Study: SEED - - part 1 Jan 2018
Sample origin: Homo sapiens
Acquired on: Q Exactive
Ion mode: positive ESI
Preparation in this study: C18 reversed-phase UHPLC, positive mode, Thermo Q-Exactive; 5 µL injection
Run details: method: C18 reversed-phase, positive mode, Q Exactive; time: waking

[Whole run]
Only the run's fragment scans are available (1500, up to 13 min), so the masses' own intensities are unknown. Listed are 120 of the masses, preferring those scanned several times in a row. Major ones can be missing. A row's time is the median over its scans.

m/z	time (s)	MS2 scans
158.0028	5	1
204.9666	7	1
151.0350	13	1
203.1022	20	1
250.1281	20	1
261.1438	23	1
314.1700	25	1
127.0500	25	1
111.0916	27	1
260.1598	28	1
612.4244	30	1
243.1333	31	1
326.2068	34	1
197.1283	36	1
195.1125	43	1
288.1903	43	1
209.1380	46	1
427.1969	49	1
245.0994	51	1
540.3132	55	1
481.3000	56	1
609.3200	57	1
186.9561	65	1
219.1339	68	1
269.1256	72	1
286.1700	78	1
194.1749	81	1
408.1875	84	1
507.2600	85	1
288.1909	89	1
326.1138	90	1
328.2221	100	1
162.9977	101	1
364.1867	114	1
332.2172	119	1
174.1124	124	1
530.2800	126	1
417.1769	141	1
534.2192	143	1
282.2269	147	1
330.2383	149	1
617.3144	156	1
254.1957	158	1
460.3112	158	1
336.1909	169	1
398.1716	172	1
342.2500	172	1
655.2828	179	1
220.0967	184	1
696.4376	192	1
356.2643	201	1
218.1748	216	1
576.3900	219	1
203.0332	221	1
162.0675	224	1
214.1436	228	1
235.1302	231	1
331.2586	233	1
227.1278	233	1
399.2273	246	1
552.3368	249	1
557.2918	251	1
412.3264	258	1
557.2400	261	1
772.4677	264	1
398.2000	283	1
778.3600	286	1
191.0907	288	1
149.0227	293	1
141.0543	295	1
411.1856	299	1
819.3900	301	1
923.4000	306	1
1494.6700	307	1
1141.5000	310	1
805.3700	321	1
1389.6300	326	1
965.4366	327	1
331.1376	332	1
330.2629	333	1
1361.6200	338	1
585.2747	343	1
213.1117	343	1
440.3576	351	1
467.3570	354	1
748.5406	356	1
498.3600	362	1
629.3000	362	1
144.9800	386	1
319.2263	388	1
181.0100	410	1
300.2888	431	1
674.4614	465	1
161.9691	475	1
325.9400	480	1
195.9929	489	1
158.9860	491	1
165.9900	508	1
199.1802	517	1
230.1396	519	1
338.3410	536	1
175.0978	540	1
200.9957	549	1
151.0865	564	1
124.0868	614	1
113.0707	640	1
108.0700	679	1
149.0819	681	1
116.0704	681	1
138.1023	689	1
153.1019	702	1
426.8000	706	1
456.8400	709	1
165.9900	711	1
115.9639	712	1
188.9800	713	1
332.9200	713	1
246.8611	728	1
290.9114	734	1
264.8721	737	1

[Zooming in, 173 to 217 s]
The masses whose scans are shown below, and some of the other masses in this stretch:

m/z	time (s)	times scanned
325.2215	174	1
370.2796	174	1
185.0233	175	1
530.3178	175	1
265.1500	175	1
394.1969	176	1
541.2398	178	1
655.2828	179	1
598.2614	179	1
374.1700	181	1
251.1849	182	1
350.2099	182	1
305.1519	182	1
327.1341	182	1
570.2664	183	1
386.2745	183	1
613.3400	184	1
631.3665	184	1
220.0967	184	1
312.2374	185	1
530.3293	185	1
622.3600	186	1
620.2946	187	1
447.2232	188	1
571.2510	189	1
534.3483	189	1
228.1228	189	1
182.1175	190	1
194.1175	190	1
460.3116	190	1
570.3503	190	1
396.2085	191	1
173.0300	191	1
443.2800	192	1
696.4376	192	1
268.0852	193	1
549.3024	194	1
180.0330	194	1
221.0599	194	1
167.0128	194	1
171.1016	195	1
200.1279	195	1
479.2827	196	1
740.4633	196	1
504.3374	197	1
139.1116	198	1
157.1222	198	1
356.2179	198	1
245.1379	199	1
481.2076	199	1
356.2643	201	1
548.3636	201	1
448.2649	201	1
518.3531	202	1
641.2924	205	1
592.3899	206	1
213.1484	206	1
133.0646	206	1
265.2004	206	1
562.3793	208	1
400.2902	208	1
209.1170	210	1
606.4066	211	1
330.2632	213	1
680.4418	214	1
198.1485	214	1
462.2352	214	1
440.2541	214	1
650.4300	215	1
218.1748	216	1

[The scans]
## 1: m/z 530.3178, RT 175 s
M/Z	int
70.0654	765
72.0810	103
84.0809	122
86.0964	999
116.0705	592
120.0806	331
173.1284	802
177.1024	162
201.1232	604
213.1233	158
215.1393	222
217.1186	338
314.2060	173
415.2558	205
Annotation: Tentative composition C24H44N5O8+. (p = 0.80).
Fragment ions:
m/z 415.2558 C19H35N4O6+
m/z 314.2060 C15H28N3O4+
m/z 217.1186 C9H17N2O4+
m/z 215.1393 C10H19N2O3+
m/z 213.1233 C10H17N2O3+
m/z 201.1232 C9H17N2O3+
m/z 177.1024 C10H13N2O+
m/z 173.1284 C8H17N2O2+
m/z 120.0806 C8H10N+
m/z 116.0705 C5H10NO2+
m/z 86.0964 C5H12N+
m/z 84.0809 C5H10N+
m/z 72.0810 C4H10N+
m/z 70.0654 C4H8N+

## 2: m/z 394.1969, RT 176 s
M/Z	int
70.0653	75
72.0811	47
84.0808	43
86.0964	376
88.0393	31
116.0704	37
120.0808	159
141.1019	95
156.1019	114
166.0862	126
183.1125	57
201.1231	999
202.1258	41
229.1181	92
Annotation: Tentatively Asp-Ile-Phe, CCC(C)C(NC(=O)C(N)CC(=O)O)C(=O)NC(Cc1ccccc1)C(=O)O or a related isomer (C19H27N3O6, [M+H]+). (p = 0.52).
Fragment ions:
m/z 229.1181 C10H17N2O4+
m/z 201.1231 C9H17N2O3+
m/z 183.1125 C9H15N2O2+
m/z 166.0862 C9H12NO2+
m/z 156.1019 C8H14NO2+
m/z 141.1019 C7H13N2O+
m/z 120.0808 C8H10N+
m/z 86.0964 C5H12N+
m/z 84.0808 C5H10N+
m/z 72.0811 C4H10N+
m/z 70.0653 C4H8N+

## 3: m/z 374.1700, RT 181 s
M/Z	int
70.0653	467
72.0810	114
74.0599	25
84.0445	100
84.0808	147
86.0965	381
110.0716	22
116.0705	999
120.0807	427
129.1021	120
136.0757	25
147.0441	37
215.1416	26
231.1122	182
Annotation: Tentatively O=C1CCC(C(=O)NC(Cc2ccccc2)C(=O)N2CCCC2C(=O)O)N1 or a related isomer (C19H23N3O5, [M+H]+). (p = 0.58).
Fragment ions:
m/z 231.1122 C13H15N2O2+
m/z 129.1021 C6H13N2O+
m/z 120.0807 C8H10N+
m/z 116.0705 C5H10NO2+
m/z 86.0965 C5H12N+
m/z 84.0808 C5H10N+
m/z 84.0445 C4H6NO+
m/z 72.0810 C4H10N+
m/z 70.0653 C4H8N+

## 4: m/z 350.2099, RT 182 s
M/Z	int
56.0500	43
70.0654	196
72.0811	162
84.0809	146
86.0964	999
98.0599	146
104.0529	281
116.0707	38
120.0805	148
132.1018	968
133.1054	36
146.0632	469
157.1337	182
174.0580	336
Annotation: Small ions: 157.1337 C8H17N2O+, 132.1018 C6H14NO2+, 120.0805 C8H10N+, 98.0599 C5H8NO+, 86.0964 C5H12N+, 84.0809 C5H10N+, 72.0811 C4H10N+, 70.0654 C4H8N+. Formula candidates: C15H32N3O4S+, score 0.38. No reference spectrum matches.

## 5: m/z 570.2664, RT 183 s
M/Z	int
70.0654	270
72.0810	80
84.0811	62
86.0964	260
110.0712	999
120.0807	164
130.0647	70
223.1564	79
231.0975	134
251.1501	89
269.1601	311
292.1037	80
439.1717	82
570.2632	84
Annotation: Tentative composition C27H36N7O7+. (p = 0.53).
Chance of each structure for C27H35N7O7 [M+H]+:
CC(=O)NC(CCC(N)=O)C(=O)NC(Cc1ccccc1)C(=O)NC(Cc1cnc[nH]1)C(=O)N1CCCC1C(=O)O (15%)
none of these (85%)
Fragment ions:
m/z 570.2632 C27H36N7O7+ precursor
m/z 439.1717 C21H23N6O5+
m/z 292.1037 C12H14N5O4+
m/z 251.1501 C12H19N4O2+
m/z 231.0975 C9H15N2O5+
m/z 130.0647 C9H8N+
m/z 120.0807 C8H10N+
m/z 110.0712 C5H8N3+
m/z 86.0964 C5H12N+
m/z 84.0811 C5H10N+
m/z 72.0810 C4H10N+
m/z 70.0654 C4H8N+

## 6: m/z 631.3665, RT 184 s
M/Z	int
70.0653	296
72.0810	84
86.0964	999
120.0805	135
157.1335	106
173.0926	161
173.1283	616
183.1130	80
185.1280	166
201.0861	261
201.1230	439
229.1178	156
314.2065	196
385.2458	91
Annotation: Small ions: 173.1283 C8H17N2O2+, 157.1335 C8H17N2O+, 120.0805 C8H10N+, 86.0964 C5H12N+, 72.0810 C4H10N+, 70.0653 C4H8N+. Formula: undetermined. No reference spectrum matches.

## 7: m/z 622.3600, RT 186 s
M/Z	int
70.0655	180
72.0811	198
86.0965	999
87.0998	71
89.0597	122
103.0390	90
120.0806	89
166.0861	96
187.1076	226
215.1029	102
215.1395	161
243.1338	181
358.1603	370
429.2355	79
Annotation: Small ions: 120.0806 C8H10N+, 103.0390 C4H7O3+, 89.0597 C4H9O2+, 86.0965 C5H12N+, 72.0811 C4H10N+, 70.0655 C4H8N+. Formula: undetermined. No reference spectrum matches.

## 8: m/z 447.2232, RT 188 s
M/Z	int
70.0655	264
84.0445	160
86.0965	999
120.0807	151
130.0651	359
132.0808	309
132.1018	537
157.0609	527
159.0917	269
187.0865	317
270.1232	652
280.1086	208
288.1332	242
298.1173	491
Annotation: Tentatively CCC(C)C(NC(=O)C(Cc1c[nH]c2ccccc12)NC(=O)C(N)CCC(=O)O)C(=O)O or a related isomer (C22H30N4O6, [M+H]+). (p = 0.52). Likely class: Polypeptides.
Fragment ions:
m/z 298.1173 C16H16N3O3+
m/z 288.1332 C15H18N3O3+
m/z 280.1086 C18H16O3+•
m/z 270.1232 C15H16N3O2+
m/z 187.0865 C11H11N2O+
m/z 159.0917 C10H11N2+
m/z 157.0609 C6H9N2O3+
m/z 132.1018 C6H14NO2+
m/z 132.0808 C9H10N+
m/z 130.0651 C9H8N+
m/z 120.0807 C8H10N+
m/z 86.0965 C5H12N+
m/z 84.0445 C4H6NO+
m/z 70.0655 C4H8N+

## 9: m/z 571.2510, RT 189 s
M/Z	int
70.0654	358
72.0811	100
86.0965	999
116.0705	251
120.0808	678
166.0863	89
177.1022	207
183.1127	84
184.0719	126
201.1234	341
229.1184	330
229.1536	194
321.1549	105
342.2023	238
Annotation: Small ions: 120.0808 C8H10N+, 116.0705 C5H10NO2+, 86.0965 C5H12N+, 72.0811 C4H10N+, 70.0654 C4H8N+. Formula: undetermined. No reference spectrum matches.

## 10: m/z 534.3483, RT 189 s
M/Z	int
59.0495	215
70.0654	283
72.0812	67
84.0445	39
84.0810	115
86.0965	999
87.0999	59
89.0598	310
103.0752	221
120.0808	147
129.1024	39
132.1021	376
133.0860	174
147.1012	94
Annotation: Tentative composition C23H52NO12+. A better scan would help confirm this. (p = 0.86).
Fragment ions:
m/z 147.1012 C7H15O3+
m/z 133.0860 C6H13O3+
m/z 103.0752 C5H11O2+
m/z 89.0598 C4H9O2+
m/z 59.0495 C3H7O+

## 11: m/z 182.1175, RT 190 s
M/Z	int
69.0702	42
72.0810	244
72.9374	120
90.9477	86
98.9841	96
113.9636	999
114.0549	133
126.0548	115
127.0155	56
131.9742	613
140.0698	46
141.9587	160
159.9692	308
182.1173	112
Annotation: Composition C10H16NO2+; not identified further. Possibly formed in the source. Some main peaks are unassigned, so the spectrum may be mixed.

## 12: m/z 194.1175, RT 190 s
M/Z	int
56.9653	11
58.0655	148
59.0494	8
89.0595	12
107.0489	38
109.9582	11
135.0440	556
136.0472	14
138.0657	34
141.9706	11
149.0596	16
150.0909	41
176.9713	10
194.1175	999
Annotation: [M]+ of C11H16NO2; best candidate, uncertain: (4-carboxyphenyl)methyl-trimethylazanium, C[N+](C)(C)Cc1ccc(C(=O)O)cc1. (p = 0.56).
Chance of each structure for C11H16NO2 [M]+:
(4-carboxyphenyl)methyl-trimethylazanium, C[N+](C)(C)Cc1ccc(C(=O)O)cc1 (56%)
(3-carboxyphenyl)methyl-trimethylazanium, C[N+](C)(C)Cc1cccc(C(=O)O)c1 (6%)
none of these (38%)
Fragment ions:
m/z 194.1175 C11H16NO2+ precursor
m/z 150.0909 C9H12NO+ (loss of C2H4O)
m/z 135.0440 C8H7O2+ (loss of C3H9N)
m/z 107.0489 C7H7O+ (loss of C4H9NO)
m/z 58.0655 C3H8N+

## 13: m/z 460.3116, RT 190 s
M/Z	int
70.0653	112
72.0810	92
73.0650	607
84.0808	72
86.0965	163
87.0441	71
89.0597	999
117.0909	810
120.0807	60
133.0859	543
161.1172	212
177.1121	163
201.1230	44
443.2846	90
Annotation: Likely PEG-10EO, CCOCCOCCOCCOCCOCCOCCOCCOCCOCCO (C20H42O10, [M+NH4]+). (p = 0.73).
Chance of each structure for C20H42O10 [M+NH4]+:
PEG-10EO, CCOCCOCCOCCOCCOCCOCCOCCOCCOCCO (73%)
none of these (27%)
Fragment ions:
m/z 443.2846 C20H43O10+ (loss of NH3)
m/z 177.1121 C8H17O4+
m/z 161.1172 C8H17O3+ (*CCOCCOCCOCC)
m/z 133.0859 C6H13O3+
m/z 117.0909 C6H13O2+ (*CCOCCOCC)
m/z 89.0597 C4H9O2+
m/z 87.0441 C4H7O2+
m/z 73.0650 C4H9O+ (*CCOCC)

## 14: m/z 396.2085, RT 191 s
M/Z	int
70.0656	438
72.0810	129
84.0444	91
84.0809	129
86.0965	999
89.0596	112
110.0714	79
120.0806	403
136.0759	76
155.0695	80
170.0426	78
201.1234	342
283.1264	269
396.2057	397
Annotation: Small ions: 136.0759 C8H10NO+, 120.0806 C8H10N+, 110.0714 C5H8N3+, 89.0596 C4H9O2+, 86.0965 C5H12N+, 84.0809 C5H10N+, 84.0444 C4H6NO+, 72.0810 C4H10N+, 70.0656 C4H8N+. Formula: undetermined. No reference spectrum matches.

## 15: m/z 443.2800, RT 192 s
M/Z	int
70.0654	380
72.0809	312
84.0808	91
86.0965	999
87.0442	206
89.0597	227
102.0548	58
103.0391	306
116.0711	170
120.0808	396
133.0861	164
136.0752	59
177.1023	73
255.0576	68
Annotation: Small ions: 133.0861 C6H13O3+, 120.0808 C8H10N+, 116.0711 C5H10NO2+, 103.0391 C4H7O3+, 102.0548 C4H8NO2+, 89.0597 C4H9O2+, 87.0442 C4H7O2+, 86.0965 C5H12N+, 84.0808 C5H10N+, 72.0809 C4H10N+, 70.0654 C4H8N+. Formula: undetermined. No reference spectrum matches.

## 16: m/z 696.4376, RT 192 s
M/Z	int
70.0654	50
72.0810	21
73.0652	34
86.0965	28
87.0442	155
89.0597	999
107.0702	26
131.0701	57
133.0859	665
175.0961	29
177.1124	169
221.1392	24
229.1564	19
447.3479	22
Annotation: Likely HO-PEG15-OH, OCCOCCOCCOCCOCCOCCOCCOCCOCCOCCOCCOCCOCCOCCOCCO (C30H62O16, [M+NH4]+). (p = 0.89).
Chance of each structure for C30H62O16 [M+NH4]+:
HO-PEG15-OH, OCCOCCOCCOCCOCCOCCOCCOCCOCCOCCOCCOCCOCCOCCOCCO (89%)
none of these (11%)
Fragment ions:
m/z 177.1124 C8H17O4+ (*CCOCCOCCOCCO)
m/z 133.0859 C6H13O3+ (*CCOCCOCCO)
m/z 131.0701 C6H11O3+
m/z 89.0597 C4H9O2+ (*CCOCCO)
m/z 87.0442 C4H7O2+

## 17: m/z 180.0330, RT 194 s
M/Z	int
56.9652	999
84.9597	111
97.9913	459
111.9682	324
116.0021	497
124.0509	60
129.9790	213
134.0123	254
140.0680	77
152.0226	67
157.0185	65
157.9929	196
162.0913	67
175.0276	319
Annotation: Reads as calcium adduct ion (CaC7H10NO2+). (p = 0.52)

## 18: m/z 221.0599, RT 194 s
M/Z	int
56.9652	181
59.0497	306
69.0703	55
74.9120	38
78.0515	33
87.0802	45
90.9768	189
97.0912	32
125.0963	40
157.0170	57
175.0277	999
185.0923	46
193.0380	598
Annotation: Small ions: 69.0703 C5H9+, 59.0497 C3H7O+. Formula: undetermined. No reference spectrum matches.

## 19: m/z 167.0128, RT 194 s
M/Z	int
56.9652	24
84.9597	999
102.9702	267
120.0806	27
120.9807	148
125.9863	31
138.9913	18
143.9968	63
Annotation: Reads as inorganic or metal-containing ion. (p = 0.80)

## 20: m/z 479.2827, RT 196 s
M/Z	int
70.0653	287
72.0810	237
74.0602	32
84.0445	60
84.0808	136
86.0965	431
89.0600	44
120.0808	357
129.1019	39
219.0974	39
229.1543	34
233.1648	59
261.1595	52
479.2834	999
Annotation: Small ions: 129.1019 C6H13N2O+, 120.0808 C8H10N+, 89.0600 C4H9O2+, 86.0965 C5H12N+, 84.0808 C5H10N+, 84.0445 C4H6NO+, 74.0602 C3H8NO+, 72.0810 C4H10N+, 70.0653 C4H8N+. Formula: undetermined. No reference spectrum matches.

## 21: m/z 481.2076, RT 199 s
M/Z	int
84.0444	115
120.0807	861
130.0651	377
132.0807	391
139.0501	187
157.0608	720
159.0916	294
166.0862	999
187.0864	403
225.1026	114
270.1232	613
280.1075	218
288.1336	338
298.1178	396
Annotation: Small ions: 159.0916 C10H11N2+, 157.0608 C6H9N2O3+, 139.0501 C6H7N2O2+, 132.0807 C9H10N+, 130.0651 C9H8N+, 120.0807 C8H10N+, 84.0444 C4H6NO+. Formula candidates: C25H29N4O6+, score 0.18. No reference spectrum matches.

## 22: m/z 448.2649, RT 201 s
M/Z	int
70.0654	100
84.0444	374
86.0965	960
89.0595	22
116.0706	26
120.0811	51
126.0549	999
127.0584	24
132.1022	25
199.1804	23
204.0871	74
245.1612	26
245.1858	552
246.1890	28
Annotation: Neutral losses: C8H13NO5 to 245.1858. Small ions: 126.0549 C6H8NO2+, 120.0811 C8H10N+, 86.0965 C5H12N+, 84.0444 C4H6NO+, 70.0654 C4H8N+. Formula candidates: C20H38N3O8+, score 0.42. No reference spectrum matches.

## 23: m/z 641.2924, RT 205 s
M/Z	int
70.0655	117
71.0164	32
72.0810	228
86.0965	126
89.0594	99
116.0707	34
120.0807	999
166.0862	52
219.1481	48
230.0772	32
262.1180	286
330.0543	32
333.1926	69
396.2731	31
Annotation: Small ions: 120.0807 C8H10N+, 89.0594 C4H9O2+, 86.0965 C5H12N+, 72.0810 C4H10N+, 70.0655 C4H8N+. Formula: undetermined. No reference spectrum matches.

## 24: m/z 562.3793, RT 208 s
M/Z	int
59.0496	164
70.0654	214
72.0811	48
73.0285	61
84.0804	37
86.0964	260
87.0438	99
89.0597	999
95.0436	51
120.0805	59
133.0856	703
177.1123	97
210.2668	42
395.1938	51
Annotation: Composition C25H56NO12+; not identified further. A better scan would help confirm this. (p = 0.94).
Fragment ions:
m/z 177.1123 C8H17O4+
m/z 133.0856 C6H13O3+
m/z 89.0597 C4H9O2+
m/z 87.0438 C4H7O2+
m/z 73.0285 C3H5O2+
m/z 59.0496 C3H7O+

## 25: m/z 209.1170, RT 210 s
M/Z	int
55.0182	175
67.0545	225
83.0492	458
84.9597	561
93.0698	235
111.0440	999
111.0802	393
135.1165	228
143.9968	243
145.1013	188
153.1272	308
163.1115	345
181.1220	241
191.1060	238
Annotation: Composition C12H17O3+; not identified further. Possibly formed in the source. (p = 1.00).
Fragment ions:
m/z 191.1060 C12H15O2+ (loss of H2O)
m/z 181.1220 C11H17O2+ (loss of CO)
m/z 163.1115 C11H15O+ (loss of CH2O2)
m/z 153.1272 C10H17O+ (loss of C2O2)
m/z 145.1013 C11H13+ (loss of CH2O2 + H2O)
m/z 135.1165 C10H15+ (loss of C2H2O3)
m/z 111.0802 C7H11O+ (loss of C5H6O2)
m/z 111.0440 C6H7O2+ (loss of C6H10O)
m/z 93.0698 C7H9+
m/z 83.0492 C5H7O+
m/z 67.0545 C5H7+
m/z 55.0182 C3H3O+

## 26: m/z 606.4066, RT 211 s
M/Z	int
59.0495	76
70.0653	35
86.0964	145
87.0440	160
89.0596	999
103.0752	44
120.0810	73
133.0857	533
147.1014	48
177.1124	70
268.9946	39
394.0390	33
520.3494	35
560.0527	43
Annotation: Likely formula C27H56O13 ([M+NH4]+, ion C27H60NO13+). (p = 0.96).
Fragment ions:
m/z 177.1124 C8H17O4+
m/z 147.1014 C7H15O3+
m/z 133.0857 C6H13O3+
m/z 103.0752 C5H11O2+
m/z 89.0596 C4H9O2+
m/z 87.0440 C4H7O2+
m/z 59.0495 C3H7O+

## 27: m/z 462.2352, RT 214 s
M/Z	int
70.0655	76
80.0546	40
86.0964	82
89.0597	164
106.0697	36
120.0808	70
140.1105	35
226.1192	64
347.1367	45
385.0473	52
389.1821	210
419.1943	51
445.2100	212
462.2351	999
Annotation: Neutral losses: NH3 to 445.2100. Formula candidates: C25H33N3NaO4+, score 0.72; C21H37ClN3O6+, score 0.09. Top candidate: [M+Na]+ of C25H33N3O4. Under C25H33N3NaO4+: fragment formulas: 445.2100 C25H30N2NaO4+, 419.1943 C23H28N2NaO4+, 389.1821 C22H26N2NaO3+, 347.1367 C19H20N2NaO3+, 120.0808 C8H10N+, 86.0964 C5H12N+, 70.0655 C4H8N+. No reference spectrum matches.

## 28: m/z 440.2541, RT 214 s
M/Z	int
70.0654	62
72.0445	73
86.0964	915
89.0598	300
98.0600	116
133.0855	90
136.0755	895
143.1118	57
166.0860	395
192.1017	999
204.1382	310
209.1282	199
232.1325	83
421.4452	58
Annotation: Tentative composition C25H34N3O4+. (p = 0.55).
Fragment ions:
m/z 232.1325 C14H18NO2+
m/z 209.1282 C11H17N2O2+
m/z 204.1382 C13H18NO+
m/z 192.1017 C11H14NO2+
m/z 166.0860 C9H12NO2+
m/z 136.0755 C8H10NO+
m/z 98.0600 C5H8NO+
m/z 86.0964 C5H12N+
m/z 72.0445 C3H6NO+
m/z 70.0654 C4H8N+

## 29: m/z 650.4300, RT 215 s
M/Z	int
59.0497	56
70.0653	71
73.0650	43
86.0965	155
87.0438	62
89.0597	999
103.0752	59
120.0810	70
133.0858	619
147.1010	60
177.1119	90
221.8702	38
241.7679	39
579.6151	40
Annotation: Likely formula C29H60O14 ([M+NH4]+, ion C29H64NO14+). (p = 0.84). Likely class: Organooxygen compounds. A better scan would help confirm this.
Fragment ions:
m/z 177.1119 C8H17O4+
m/z 147.1010 C7H15O3+
m/z 133.0858 C6H13O3+
m/z 103.0752 C5H11O2+
m/z 89.0597 C4H9O2+
m/z 87.0438 C4H7O2+
m/z 73.0650 C4H9O+
m/z 59.0497 C3H7O+

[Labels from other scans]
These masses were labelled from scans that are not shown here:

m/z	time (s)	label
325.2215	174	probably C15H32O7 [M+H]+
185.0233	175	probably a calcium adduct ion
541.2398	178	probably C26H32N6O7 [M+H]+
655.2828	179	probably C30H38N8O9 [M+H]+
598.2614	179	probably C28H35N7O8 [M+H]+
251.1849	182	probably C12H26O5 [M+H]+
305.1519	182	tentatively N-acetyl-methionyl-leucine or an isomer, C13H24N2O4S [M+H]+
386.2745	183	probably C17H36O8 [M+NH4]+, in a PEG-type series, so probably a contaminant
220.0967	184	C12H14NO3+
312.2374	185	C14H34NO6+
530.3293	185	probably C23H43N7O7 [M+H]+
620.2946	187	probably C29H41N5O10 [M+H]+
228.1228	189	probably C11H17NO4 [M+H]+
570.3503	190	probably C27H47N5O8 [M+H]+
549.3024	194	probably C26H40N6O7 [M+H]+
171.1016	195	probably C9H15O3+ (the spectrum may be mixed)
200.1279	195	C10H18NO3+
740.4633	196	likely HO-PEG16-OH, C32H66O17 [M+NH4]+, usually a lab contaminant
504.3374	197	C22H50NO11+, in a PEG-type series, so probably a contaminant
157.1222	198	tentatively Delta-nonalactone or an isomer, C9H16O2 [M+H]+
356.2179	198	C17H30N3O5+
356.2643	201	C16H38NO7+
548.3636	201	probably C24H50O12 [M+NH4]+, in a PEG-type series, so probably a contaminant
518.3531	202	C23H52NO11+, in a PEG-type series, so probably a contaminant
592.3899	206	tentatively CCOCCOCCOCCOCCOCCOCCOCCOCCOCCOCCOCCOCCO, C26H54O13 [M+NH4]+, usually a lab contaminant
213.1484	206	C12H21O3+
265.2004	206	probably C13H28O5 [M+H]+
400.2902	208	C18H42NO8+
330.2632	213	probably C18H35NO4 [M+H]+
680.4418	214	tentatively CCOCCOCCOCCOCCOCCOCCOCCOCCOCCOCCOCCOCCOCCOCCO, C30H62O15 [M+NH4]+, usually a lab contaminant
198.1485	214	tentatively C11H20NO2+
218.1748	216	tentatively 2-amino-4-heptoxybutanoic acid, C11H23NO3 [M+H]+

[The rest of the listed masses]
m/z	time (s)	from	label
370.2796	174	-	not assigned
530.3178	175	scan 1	tentatively C24H44N5O8+
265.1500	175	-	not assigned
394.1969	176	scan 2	tentatively Asp-Ile-Phe or an isomer, C19H27N3O6 [M+H]+
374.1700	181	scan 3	tentatively O=C1CCC(C(=O)NC(Cc2ccccc2)C(=O)N2CCCC2C(=O)O)N1 or an isomer, C19H23N3O5 [M+H]+
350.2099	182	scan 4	not assigned
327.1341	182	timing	probably [M+Na]+ of the molecule that gives 305.1519 (tentatively N-acetyl-methionyl-leucine or an isomer)
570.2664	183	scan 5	tentatively C27H36N7O7+
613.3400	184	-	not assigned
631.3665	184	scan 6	not assigned
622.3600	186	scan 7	not assigned
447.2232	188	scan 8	tentatively CCC(C)C(NC(=O)C(Cc1c[nH]c2ccccc12)NC(=O)C(N)CCC(=O)O)C(=O)O or an isomer, C22H30N4O6 [M+H]+
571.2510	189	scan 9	not assigned
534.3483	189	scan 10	tentatively C23H52NO12+
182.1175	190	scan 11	probably C10H16NO2+ (the spectrum may be mixed)
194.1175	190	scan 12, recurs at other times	tentatively (4-carboxyphenyl)methyl-trimethylazanium, C11H16NO2 [M]+, usually a lab contaminant (perhaps background, or a peak's tail)
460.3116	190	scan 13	likely PEG-10EO, C20H42O10 [M+NH4]+, usually a lab contaminant
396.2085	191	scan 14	not assigned
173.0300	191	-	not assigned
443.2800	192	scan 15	not assigned
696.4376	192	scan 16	likely HO-PEG15-OH, C30H62O16 [M+NH4]+, usually a lab contaminant
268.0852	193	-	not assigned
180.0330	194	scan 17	probably a calcium adduct ion
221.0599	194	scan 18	not assigned
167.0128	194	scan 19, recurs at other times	probably an inorganic or metal-containing ion (perhaps background, or a peak's tail)
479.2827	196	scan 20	not assigned
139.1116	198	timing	probably [M+H-H2O]+ of the molecule that gives 157.1222 (tentatively Delta-nonalactone or an isomer)
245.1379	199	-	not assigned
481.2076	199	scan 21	not assigned
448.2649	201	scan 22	not assigned
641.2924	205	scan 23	not assigned
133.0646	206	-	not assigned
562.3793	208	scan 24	probably C25H56NO12+, in a PEG-type series, so probably a contaminant
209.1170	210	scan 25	C12H17O3+
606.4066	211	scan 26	probably C27H56O13 [M+NH4]+, in a PEG-type series, so probably a contaminant
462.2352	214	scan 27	not assigned
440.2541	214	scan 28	tentatively C25H34N3O4+
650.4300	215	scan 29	probably C29H60O14 [M+NH4]+

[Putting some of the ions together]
- At 182 s, 2 masses probably come from one molecule, tentatively N-acetyl-methionyl-leucine or an isomer (C13H24N2O4S): 305.1519 [M+H]+ and 327.1341 [M+Na]+.
- At 198 s, 2 masses probably come from one molecule, tentatively Delta-nonalactone or an isomer (C9H16O2): 157.1222 [M+H]+ and 139.1116 [M+H-H2O]+.